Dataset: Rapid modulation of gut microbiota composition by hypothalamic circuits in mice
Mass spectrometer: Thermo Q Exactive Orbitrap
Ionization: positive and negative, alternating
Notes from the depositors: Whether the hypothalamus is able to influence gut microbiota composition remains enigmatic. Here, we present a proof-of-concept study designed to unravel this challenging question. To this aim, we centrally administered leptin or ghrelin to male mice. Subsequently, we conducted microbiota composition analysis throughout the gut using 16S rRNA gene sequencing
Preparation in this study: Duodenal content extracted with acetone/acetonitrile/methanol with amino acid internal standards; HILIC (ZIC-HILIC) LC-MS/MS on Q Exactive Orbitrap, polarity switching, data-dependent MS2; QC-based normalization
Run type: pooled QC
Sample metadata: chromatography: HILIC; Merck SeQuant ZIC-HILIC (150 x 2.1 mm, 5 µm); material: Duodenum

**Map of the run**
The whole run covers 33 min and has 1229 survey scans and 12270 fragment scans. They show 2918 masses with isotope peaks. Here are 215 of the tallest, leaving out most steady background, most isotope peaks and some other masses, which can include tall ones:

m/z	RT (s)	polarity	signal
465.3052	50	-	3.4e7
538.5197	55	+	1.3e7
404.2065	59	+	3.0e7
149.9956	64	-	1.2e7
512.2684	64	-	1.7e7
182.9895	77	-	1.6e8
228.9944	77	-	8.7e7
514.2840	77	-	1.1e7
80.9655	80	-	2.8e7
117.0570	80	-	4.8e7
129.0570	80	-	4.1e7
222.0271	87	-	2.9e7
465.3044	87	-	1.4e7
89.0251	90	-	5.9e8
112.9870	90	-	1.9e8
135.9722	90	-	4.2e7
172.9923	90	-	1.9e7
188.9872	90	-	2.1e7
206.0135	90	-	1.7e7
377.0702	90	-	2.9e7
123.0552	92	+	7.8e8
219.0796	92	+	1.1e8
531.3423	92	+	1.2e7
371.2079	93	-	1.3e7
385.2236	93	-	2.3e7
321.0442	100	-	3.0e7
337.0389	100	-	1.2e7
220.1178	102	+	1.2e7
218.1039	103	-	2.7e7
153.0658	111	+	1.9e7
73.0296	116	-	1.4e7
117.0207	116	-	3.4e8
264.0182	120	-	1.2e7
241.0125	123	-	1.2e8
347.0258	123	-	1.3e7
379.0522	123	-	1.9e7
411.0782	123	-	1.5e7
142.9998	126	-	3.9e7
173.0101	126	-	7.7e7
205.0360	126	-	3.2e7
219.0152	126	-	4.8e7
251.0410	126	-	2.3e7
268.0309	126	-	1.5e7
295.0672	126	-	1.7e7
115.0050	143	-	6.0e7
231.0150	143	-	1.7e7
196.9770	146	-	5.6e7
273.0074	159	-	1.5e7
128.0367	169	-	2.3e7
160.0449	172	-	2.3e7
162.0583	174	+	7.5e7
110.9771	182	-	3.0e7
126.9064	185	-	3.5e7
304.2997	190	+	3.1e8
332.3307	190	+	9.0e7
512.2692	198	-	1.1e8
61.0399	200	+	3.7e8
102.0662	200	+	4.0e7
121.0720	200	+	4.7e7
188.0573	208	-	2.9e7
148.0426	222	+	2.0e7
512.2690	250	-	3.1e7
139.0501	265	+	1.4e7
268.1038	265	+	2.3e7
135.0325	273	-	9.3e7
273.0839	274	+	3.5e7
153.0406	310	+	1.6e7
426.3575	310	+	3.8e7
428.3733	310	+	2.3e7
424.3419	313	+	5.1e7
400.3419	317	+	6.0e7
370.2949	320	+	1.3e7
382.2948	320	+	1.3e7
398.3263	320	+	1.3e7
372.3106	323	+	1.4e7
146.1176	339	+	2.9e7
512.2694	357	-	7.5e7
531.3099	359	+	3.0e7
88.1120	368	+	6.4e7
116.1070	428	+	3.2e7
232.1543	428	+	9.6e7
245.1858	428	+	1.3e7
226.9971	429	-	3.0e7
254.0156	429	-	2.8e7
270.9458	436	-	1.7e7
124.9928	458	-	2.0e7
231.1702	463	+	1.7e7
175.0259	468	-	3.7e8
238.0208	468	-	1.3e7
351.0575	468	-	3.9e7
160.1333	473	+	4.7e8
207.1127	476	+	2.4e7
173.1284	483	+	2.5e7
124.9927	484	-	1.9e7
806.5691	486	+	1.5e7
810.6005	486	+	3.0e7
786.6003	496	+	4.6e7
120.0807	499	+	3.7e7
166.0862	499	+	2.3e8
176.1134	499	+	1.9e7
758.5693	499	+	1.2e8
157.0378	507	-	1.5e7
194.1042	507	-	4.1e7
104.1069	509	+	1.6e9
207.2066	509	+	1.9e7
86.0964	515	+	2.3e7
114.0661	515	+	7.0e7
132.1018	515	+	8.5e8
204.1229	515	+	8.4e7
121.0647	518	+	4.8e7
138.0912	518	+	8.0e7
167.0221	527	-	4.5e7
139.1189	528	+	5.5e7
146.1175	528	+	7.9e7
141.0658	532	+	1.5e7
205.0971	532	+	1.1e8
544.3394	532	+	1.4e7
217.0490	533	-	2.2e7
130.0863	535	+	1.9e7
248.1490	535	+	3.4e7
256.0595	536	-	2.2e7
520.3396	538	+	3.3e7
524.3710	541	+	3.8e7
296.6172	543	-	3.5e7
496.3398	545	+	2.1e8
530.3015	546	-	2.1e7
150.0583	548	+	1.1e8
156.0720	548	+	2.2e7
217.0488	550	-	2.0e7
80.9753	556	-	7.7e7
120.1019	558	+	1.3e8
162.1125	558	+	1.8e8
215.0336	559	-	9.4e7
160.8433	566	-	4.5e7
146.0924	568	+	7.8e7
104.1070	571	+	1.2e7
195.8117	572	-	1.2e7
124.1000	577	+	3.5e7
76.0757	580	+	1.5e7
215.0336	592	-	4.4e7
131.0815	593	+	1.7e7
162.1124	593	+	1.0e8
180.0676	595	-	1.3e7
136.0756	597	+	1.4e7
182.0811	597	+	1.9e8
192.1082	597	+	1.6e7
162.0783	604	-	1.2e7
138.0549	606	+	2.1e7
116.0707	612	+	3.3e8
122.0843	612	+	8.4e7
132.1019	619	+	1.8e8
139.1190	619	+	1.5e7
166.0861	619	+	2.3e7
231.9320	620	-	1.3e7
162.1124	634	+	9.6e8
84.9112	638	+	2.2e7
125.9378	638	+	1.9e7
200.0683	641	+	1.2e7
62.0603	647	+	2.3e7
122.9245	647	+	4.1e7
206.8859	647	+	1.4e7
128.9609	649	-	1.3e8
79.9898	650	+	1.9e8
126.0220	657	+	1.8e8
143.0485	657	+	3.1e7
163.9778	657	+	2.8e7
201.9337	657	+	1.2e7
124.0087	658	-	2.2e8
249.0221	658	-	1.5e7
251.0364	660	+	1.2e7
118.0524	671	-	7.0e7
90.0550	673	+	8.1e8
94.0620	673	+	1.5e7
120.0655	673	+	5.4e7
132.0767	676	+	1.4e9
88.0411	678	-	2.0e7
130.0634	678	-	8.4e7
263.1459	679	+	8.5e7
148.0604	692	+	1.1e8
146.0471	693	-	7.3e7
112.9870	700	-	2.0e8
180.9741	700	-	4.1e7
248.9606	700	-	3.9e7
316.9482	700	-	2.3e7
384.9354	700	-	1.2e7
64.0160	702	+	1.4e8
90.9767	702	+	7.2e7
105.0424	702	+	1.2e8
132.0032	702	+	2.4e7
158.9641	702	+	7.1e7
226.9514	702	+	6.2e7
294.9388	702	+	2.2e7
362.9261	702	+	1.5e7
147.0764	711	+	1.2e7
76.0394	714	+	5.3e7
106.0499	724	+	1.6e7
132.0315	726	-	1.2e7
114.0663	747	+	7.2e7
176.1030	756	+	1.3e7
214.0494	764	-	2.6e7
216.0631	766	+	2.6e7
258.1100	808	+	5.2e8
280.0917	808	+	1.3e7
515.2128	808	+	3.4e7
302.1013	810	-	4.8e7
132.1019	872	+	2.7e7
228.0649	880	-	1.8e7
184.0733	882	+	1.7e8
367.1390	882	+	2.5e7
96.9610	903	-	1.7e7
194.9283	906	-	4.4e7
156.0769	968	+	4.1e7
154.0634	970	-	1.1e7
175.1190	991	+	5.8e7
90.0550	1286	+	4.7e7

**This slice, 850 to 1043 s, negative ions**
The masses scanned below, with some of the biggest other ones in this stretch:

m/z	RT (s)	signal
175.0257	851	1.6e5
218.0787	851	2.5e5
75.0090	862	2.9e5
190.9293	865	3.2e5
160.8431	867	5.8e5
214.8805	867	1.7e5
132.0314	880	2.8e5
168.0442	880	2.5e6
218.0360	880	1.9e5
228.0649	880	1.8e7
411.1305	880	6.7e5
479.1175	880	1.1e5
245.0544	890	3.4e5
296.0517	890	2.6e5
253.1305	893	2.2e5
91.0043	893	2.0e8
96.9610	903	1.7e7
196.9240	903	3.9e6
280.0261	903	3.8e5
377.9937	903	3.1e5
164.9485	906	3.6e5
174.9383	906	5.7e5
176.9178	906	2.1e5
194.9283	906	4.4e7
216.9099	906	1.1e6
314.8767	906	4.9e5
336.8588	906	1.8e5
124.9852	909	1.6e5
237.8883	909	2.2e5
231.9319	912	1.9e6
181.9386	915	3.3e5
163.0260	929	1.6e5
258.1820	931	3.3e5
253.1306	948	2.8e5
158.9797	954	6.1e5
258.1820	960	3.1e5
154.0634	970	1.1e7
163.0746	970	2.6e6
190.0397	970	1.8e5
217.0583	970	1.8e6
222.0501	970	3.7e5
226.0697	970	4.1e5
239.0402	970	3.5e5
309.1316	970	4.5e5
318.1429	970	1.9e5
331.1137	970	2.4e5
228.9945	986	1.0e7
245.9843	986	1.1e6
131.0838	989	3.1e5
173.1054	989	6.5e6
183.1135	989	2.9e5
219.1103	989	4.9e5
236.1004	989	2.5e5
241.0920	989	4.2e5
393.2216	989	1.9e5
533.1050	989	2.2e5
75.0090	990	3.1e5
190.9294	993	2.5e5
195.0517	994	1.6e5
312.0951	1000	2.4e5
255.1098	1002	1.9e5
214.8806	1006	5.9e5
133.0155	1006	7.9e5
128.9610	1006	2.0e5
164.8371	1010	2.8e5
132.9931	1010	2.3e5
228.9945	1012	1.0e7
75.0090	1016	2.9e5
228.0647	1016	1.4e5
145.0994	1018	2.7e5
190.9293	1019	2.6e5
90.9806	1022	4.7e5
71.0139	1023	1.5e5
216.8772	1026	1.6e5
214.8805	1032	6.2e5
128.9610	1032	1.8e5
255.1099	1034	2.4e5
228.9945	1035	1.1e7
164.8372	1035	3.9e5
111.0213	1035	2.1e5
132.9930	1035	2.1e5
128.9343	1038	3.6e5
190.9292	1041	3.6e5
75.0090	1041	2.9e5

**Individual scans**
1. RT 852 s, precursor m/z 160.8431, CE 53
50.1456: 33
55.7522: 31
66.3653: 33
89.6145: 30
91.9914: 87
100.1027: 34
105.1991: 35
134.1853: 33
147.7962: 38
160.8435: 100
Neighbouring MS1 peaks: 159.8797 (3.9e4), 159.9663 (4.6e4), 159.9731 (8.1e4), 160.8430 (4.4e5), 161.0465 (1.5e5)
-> Reads as inorganic or metal-containing ion. A better scan would help confirm this. Estimated probability 0.78.

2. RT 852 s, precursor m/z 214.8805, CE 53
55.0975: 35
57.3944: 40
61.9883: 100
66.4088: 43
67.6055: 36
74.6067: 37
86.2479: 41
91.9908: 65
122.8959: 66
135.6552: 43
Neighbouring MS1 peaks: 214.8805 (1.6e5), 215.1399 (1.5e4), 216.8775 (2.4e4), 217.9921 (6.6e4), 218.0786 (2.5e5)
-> Reads as inorganic or metal-containing ion. A better scan would help confirm this. Estimated probability 0.78.

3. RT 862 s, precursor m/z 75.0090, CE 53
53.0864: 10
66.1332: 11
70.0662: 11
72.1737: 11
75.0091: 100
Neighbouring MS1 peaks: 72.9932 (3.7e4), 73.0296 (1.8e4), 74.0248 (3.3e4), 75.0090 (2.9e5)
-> Best ion formula, uncertain: C2H3O3-. Possibly formed in the source.

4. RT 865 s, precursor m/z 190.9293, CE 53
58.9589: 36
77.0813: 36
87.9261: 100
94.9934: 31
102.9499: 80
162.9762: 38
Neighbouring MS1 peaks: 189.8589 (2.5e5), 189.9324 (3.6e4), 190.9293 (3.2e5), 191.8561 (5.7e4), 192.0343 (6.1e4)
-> Reads as inorganic or metal-containing ion. A better scan would help confirm this. Estimated probability 0.78.

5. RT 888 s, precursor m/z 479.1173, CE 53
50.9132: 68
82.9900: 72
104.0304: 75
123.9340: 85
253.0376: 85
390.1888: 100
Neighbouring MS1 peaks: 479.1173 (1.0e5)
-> Best ion formula, uncertain: C19H23N6O5S2-. Much of the strong signal is not assigned to this ion.

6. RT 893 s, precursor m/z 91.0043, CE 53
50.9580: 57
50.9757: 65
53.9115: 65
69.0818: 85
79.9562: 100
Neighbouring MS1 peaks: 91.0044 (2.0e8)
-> Reads as inorganic or metal-containing ion. Estimated probability 0.65.

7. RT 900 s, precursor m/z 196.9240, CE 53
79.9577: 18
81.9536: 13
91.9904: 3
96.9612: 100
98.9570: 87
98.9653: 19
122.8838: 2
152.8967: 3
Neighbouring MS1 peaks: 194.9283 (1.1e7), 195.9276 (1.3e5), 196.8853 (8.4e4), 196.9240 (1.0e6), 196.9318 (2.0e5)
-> Reads as inorganic or metal-containing ion. Estimated probability 0.80.

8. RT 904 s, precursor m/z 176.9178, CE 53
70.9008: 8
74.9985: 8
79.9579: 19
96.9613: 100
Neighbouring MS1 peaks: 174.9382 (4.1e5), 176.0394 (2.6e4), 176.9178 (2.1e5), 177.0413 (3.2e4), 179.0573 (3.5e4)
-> Reads as inorganic or metal-containing ion. Estimated probability 0.65.

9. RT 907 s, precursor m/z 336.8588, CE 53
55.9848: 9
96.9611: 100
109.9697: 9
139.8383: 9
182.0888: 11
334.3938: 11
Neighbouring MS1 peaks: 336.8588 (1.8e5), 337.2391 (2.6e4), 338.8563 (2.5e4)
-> Reads as inorganic or metal-containing ion. Estimated probability 0.65.

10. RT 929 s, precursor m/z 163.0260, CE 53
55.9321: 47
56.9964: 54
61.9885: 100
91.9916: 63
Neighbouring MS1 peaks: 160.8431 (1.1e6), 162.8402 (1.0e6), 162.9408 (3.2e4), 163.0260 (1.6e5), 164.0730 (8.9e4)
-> Best ion formula, uncertain: C6H3N4O2-. The spectrum may be mixed.

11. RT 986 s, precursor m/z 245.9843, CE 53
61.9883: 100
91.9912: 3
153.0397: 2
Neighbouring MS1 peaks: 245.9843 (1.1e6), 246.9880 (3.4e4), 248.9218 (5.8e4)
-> Candidate ion formulas, none certain: C4H9NO7PS-, score 0.75. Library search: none.

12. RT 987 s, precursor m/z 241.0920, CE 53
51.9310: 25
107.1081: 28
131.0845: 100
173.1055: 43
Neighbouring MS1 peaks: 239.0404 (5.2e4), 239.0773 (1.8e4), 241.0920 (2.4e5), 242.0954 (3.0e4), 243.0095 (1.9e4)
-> Best ion formula, uncertain: C7H14N4NaO4-. This ion alone may not settle the call. Much of the strong signal is not assigned to this ion.

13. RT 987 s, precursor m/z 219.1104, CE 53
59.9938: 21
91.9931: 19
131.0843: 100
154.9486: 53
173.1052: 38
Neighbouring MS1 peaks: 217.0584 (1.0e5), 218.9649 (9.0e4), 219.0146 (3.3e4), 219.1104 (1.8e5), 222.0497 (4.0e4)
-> Best ion formula, uncertain: C7H15N4O4-. Much of the strong signal is not assigned to this ion.

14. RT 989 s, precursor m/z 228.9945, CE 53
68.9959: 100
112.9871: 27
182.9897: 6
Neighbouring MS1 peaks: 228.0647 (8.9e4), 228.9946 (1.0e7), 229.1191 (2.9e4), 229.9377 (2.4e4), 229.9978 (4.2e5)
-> Best ion formula, uncertain: C4H3F6O4-. Estimated probability 0.84.
Peak assignments:
182.9897 C3HF6O2- loss of CH2O2
68.9959 CF3- loss of C3H3F3O4

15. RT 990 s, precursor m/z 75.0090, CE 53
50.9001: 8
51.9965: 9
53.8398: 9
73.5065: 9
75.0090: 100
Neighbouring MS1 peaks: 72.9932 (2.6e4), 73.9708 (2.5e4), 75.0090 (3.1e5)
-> The ion is C2H3O3-. A better scan would help confirm this.

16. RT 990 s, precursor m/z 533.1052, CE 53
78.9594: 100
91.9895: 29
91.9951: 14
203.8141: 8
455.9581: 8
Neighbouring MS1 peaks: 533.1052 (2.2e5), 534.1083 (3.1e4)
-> Reads as inorganic or metal-containing ion. A better scan would help confirm this. Estimated probability 0.78.

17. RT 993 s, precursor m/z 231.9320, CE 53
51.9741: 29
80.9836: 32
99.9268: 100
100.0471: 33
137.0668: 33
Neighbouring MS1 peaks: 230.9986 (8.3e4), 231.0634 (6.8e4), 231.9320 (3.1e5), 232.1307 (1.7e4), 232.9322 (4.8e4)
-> Reads as inorganic or metal-containing ion. Estimated probability 0.65.

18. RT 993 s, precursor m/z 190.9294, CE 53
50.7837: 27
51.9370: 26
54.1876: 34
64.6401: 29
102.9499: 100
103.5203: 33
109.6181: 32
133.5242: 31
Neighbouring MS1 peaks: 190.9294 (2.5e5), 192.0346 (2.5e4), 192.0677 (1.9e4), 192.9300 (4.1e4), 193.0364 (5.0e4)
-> Reads as inorganic or metal-containing ion. A better scan would help confirm this. Estimated probability 0.78.

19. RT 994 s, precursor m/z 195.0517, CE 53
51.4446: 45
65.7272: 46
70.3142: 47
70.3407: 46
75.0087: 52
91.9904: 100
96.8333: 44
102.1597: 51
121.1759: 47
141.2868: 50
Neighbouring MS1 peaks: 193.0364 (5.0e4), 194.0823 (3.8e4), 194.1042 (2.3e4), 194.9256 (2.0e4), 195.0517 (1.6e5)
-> Best ion formula, uncertain: C6H11O7-. A better scan would help confirm this. Much of the strong signal is not assigned to this ion.

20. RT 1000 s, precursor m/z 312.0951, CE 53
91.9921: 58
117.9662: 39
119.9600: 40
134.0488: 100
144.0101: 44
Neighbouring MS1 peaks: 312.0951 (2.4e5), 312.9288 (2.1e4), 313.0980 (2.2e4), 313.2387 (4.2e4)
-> Tentatively Adenosine, Nc1ncnc2c1ncn2C1OC(CO)C(O)C1O (C10H13N5O4, [M+HCOO]-). A better scan would help confirm this. Estimated probability 0.64.
Peak assignments:
134.0488 C7H6N2O-•
Candidates for C10H13N5O4 [M+HCOO]-, with the chance of each:
Adenosine, Nc1ncnc2c1ncn2C1OC(CO)C(O)C1O, p=0.64
none of these, p=0.36

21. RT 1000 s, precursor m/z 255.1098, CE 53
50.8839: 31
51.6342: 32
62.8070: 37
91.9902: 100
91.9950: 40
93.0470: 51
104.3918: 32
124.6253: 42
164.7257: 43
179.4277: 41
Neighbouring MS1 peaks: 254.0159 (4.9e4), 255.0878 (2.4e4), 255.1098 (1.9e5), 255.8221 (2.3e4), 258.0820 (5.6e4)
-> The ion is C10H15N4O4-. A better scan would help confirm this. Much of the strong signal is not assigned to this ion.

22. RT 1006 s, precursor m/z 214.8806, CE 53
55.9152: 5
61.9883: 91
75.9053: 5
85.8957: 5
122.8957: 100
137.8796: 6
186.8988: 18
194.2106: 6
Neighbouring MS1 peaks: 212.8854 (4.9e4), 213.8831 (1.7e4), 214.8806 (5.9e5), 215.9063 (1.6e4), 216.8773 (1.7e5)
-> Reads as inorganic or metal-containing ion. Estimated probability 0.80.

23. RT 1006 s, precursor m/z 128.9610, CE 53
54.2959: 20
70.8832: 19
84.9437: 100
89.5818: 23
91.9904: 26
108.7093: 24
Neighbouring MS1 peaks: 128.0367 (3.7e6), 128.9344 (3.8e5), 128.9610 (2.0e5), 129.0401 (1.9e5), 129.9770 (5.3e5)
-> Reads as inorganic or metal-containing ion. A better scan would help confirm this. Estimated probability 0.78. The spectrum may be mixed.

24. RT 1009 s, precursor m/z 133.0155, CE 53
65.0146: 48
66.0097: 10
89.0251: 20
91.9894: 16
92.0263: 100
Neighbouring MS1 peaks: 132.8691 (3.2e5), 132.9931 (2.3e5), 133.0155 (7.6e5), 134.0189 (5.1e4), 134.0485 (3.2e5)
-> Best ion formula, uncertain: C5HN4O-. Much of the strong signal is not assigned to this ion.

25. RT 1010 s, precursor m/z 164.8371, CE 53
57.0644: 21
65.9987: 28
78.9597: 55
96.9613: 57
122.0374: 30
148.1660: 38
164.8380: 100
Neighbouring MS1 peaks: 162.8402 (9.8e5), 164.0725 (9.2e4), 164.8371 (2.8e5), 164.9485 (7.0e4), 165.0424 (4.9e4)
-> Reads as inorganic or metal-containing ion. A better scan would help confirm this. Estimated probability 0.78.

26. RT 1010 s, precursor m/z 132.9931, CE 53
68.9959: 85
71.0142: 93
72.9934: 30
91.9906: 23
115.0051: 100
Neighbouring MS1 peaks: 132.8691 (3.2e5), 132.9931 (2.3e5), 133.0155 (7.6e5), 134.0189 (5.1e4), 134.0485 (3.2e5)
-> By mass alone: 71.0142 C3H3O2-. No formula scored well. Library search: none. The spectrum may be mixed.

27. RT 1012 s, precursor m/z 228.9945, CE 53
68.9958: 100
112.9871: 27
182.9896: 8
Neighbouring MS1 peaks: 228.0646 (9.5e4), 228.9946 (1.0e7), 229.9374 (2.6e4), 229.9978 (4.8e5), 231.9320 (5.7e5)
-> Best ion formula, uncertain: C4H3F6O4-. Estimated probability 0.84.
Peak assignments:
182.9896 C3HF6O2- loss of CH2O2
68.9958 CF3- loss of C3H3F3O4

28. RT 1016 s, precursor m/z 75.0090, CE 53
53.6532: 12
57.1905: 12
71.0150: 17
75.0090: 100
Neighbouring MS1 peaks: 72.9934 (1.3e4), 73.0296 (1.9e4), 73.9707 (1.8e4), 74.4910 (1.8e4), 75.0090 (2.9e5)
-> Best ion formula, uncertain: C2H3O3-. Possibly formed in the source.

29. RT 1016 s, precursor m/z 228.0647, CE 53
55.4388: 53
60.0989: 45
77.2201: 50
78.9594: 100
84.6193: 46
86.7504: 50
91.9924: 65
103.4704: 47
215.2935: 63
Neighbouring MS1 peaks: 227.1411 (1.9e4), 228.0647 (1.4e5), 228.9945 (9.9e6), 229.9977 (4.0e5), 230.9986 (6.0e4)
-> Best ion formula, uncertain: C6H15NO6P-. Much of the strong signal is not assigned to this ion.

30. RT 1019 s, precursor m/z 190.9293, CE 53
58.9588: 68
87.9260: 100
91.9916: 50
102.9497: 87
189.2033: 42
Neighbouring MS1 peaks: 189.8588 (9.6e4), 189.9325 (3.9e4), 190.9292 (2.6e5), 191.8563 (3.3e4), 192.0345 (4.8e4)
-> Reads as inorganic or metal-containing ion. Estimated probability 0.65.

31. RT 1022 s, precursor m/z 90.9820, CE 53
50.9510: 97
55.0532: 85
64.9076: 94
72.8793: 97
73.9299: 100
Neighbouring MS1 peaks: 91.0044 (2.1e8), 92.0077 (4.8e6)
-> Reads as inorganic or metal-containing ion. Estimated probability 0.65. The spectrum may be mixed.

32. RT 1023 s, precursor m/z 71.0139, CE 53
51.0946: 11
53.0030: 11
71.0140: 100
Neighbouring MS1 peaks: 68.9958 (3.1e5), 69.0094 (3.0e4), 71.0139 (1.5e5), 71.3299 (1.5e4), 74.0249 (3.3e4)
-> Best ion formula, uncertain: C3H3O2-. Possibly formed in the source. Estimated probability 0.77.
Peak assignments:
71.0140 precursor
53.0030 C3HO- loss of H2O

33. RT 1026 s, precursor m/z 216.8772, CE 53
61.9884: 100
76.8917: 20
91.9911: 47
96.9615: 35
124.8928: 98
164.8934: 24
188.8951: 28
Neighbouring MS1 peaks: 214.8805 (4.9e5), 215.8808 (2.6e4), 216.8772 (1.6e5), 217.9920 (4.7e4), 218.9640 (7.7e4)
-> Reads as inorganic or metal-containing ion. Estimated probability 0.80.

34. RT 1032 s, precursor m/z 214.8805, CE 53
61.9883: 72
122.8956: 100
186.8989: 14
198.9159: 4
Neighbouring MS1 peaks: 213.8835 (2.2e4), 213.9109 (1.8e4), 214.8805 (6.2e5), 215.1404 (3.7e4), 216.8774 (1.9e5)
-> Reads as inorganic or metal-containing ion. Estimated probability 0.80.

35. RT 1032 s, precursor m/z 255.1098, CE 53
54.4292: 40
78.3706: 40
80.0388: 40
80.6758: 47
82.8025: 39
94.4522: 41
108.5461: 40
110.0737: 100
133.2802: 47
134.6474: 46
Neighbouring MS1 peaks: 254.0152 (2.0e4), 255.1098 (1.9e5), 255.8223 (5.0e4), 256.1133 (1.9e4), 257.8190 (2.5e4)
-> Best ion formula, uncertain: C10H15N4O4-. Much of the strong signal is not assigned to this ion.

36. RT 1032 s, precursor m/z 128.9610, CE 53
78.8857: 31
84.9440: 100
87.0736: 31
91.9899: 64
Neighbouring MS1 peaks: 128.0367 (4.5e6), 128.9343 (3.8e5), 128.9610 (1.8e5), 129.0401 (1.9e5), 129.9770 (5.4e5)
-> Reads as inorganic or metal-containing ion. Estimated probability 0.80. The spectrum may be mixed.

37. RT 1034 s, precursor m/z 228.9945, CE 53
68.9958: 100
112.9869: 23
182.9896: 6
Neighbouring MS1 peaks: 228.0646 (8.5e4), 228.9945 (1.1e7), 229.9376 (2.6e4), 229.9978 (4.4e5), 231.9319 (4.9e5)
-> Best ion formula, uncertain: C4H3F6O4-. Estimated probability 0.84.
Peak assignments:
182.9896 C3HF6O2- loss of CH2O2
68.9958 CF3- loss of C3H3F3O4

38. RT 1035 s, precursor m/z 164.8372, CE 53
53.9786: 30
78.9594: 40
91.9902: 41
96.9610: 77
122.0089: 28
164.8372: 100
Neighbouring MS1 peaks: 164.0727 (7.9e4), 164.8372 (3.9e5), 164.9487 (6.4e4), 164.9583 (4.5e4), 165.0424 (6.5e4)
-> Reads as inorganic or metal-containing ion. Estimated probability 0.65.

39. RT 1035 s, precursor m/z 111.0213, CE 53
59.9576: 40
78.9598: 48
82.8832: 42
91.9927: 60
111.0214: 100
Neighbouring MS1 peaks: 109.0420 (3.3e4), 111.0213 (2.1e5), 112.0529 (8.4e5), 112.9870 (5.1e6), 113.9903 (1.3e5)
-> Reads as inorganic or metal-containing ion. Estimated probability 0.65.

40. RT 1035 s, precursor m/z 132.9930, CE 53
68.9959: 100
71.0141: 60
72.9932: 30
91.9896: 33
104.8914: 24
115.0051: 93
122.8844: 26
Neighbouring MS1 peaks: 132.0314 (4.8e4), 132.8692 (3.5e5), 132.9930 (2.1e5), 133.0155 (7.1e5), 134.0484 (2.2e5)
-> By mass alone: 71.0141 C3H3O2-. No formula scored well. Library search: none. The spectrum may be mixed.

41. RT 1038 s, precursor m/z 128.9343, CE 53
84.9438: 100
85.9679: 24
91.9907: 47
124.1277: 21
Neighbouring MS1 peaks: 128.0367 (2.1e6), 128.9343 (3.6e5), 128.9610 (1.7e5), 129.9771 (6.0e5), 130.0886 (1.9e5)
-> Reads as inorganic or metal-containing ion. Estimated probability 0.80. The spectrum may be mixed.

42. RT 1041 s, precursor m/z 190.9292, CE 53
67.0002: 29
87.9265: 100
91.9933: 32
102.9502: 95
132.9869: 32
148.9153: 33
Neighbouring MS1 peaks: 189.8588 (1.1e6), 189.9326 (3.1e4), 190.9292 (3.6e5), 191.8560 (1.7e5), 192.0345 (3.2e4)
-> Reads as inorganic or metal-containing ion. Estimated probability 0.80.

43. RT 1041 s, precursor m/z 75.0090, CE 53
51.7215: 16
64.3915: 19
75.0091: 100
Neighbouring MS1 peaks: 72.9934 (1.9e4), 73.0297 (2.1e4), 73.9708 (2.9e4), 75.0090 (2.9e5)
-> The ion is C2H3O3-. A better scan would help confirm this.

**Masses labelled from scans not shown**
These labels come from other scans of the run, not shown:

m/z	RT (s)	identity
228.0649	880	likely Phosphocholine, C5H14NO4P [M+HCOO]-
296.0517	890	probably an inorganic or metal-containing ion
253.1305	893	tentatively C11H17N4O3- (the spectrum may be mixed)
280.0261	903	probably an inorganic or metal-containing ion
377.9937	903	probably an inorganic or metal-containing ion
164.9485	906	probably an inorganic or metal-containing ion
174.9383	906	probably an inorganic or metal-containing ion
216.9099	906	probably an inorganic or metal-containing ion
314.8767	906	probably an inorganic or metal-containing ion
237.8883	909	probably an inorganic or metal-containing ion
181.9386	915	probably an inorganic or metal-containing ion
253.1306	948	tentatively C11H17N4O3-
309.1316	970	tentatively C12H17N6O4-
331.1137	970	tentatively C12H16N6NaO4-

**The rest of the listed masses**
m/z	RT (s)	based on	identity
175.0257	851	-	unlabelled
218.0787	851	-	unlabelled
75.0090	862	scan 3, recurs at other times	tentatively C2H3O3- (perhaps background, or a peak's tail)
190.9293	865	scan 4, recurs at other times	probably an inorganic or metal-containing ion (perhaps background, or a peak's tail)
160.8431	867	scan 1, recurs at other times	probably an inorganic or metal-containing ion (perhaps background, or a peak's tail)
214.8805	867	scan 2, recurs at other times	probably an inorganic or metal-containing ion (perhaps background, or a peak's tail)
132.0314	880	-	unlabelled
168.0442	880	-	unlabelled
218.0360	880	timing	probably [M+Cl]- of the molecule that gives 228.0649 (likely Phosphocholine)
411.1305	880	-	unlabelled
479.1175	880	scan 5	tentatively C19H23N6O5S2- (the spectrum may be mixed)
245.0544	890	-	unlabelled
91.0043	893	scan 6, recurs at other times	probably an inorganic or metal-containing ion (perhaps background, or a peak's tail)
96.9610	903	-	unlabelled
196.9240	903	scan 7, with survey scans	probably an isotope peak of 194.9283
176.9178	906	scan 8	probably an inorganic or metal-containing ion
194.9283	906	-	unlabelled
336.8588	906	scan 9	probably an inorganic or metal-containing ion
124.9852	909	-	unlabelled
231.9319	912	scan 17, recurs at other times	probably an inorganic or metal-containing ion (perhaps background, or a peak's tail)
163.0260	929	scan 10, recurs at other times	tentatively C6H3N4O2- (the spectrum may be mixed) (perhaps background, or a peak's tail)
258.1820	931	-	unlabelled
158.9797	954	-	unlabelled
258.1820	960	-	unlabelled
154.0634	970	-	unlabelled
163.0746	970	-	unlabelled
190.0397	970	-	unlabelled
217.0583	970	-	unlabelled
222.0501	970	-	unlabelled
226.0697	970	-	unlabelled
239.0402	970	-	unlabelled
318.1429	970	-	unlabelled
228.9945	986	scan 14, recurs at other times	tentatively C4H3F6O4- (perhaps background, or a peak's tail)
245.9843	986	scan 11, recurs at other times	unlabelled (perhaps background, or a peak's tail)
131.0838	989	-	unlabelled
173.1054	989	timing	probably [M-H]- of the molecule that gives 219.1103 (tentatively C6H14N4O2)
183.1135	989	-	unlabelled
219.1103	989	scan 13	tentatively C7H15N4O4- (the spectrum may be mixed), which with 173.1054, 236.1004 and 241.0920 fits [M+HCOO]- of C6H14N4O2
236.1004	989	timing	probably [M+NO3]- of the molecule that gives 219.1103 (tentatively C6H14N4O2)
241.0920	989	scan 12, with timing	probably [M-H+HCOONa]- of the molecule that gives 219.1103 (tentatively C6H14N4O2)
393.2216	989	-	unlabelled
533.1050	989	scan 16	probably an inorganic or metal-containing ion
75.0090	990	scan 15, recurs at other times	probably C2H3O3- (perhaps background, or a peak's tail)
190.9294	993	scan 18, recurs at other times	probably an inorganic or metal-containing ion (perhaps background, or a peak's tail)
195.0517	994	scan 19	tentatively C6H11O7- (the spectrum may be mixed)
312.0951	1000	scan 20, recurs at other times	tentatively Adenosine, C10H13N5O4 [M+HCOO]- (perhaps background, or a peak's tail)
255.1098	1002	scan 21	probably C10H15N4O4- (the spectrum may be mixed)
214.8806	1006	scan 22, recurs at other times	probably an inorganic or metal-containing ion (perhaps background, or a peak's tail)
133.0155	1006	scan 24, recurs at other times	tentatively C5HN4O- (the spectrum may be mixed) (perhaps background, or a peak's tail)
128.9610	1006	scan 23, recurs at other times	probably an inorganic or metal-containing ion (perhaps background, or a peak's tail)
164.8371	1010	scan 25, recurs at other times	probably an inorganic or metal-containing ion (perhaps background, or a peak's tail)
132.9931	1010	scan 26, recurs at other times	unlabelled (perhaps background, or a peak's tail)
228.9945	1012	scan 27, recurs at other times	tentatively C4H3F6O4- (perhaps background, or a peak's tail)
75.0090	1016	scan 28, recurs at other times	tentatively C2H3O3- (perhaps background, or a peak's tail)
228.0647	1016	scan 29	tentatively C6H15NO6P- (the spectrum may be mixed)
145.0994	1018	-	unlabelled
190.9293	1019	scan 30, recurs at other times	probably an inorganic or metal-containing ion (perhaps background, or a peak's tail)
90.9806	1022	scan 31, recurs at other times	probably an inorganic or metal-containing ion (perhaps background, or a peak's tail)
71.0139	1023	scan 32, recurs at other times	tentatively C3H3O2- (perhaps background, or a peak's tail)
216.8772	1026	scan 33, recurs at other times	probably an inorganic or metal-containing ion (perhaps background, or a peak's tail)
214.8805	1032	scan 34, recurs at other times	probably an inorganic or metal-containing ion (perhaps background, or a peak's tail)
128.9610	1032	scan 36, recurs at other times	probably an inorganic or metal-containing ion (perhaps background, or a peak's tail)
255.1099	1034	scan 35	tentatively C10H15N4O4- (the spectrum may be mixed)
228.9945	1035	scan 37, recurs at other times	tentatively C4H3F6O4- (perhaps background, or a peak's tail)
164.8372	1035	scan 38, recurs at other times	probably an inorganic or metal-containing ion (perhaps background, or a peak's tail)
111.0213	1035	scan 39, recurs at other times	probably an inorganic or metal-containing ion (perhaps background, or a peak's tail)
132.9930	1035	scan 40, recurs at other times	unlabelled (perhaps background, or a peak's tail)
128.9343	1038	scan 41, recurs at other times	probably an inorganic or metal-containing ion (perhaps background, or a peak's tail)
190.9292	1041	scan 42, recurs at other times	probably an inorganic or metal-containing ion (perhaps background, or a peak's tail)
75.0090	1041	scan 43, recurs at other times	probably C2H3O3- (perhaps background, or a peak's tail)

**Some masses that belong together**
- At 880 s, 2 masses probably come from one molecule, likely Phosphocholine (C5H14NO4P): 228.0649 [M+HCOO]- and 218.0360 [M+Cl]-.
- At 989 s, 4 masses probably come from one molecule, C6H14N4O2: 219.1103 [M+HCOO]-, 173.1054 [M-H]-, 236.1004 [M+NO3]- and 241.0920 [M-H+HCOONa]-.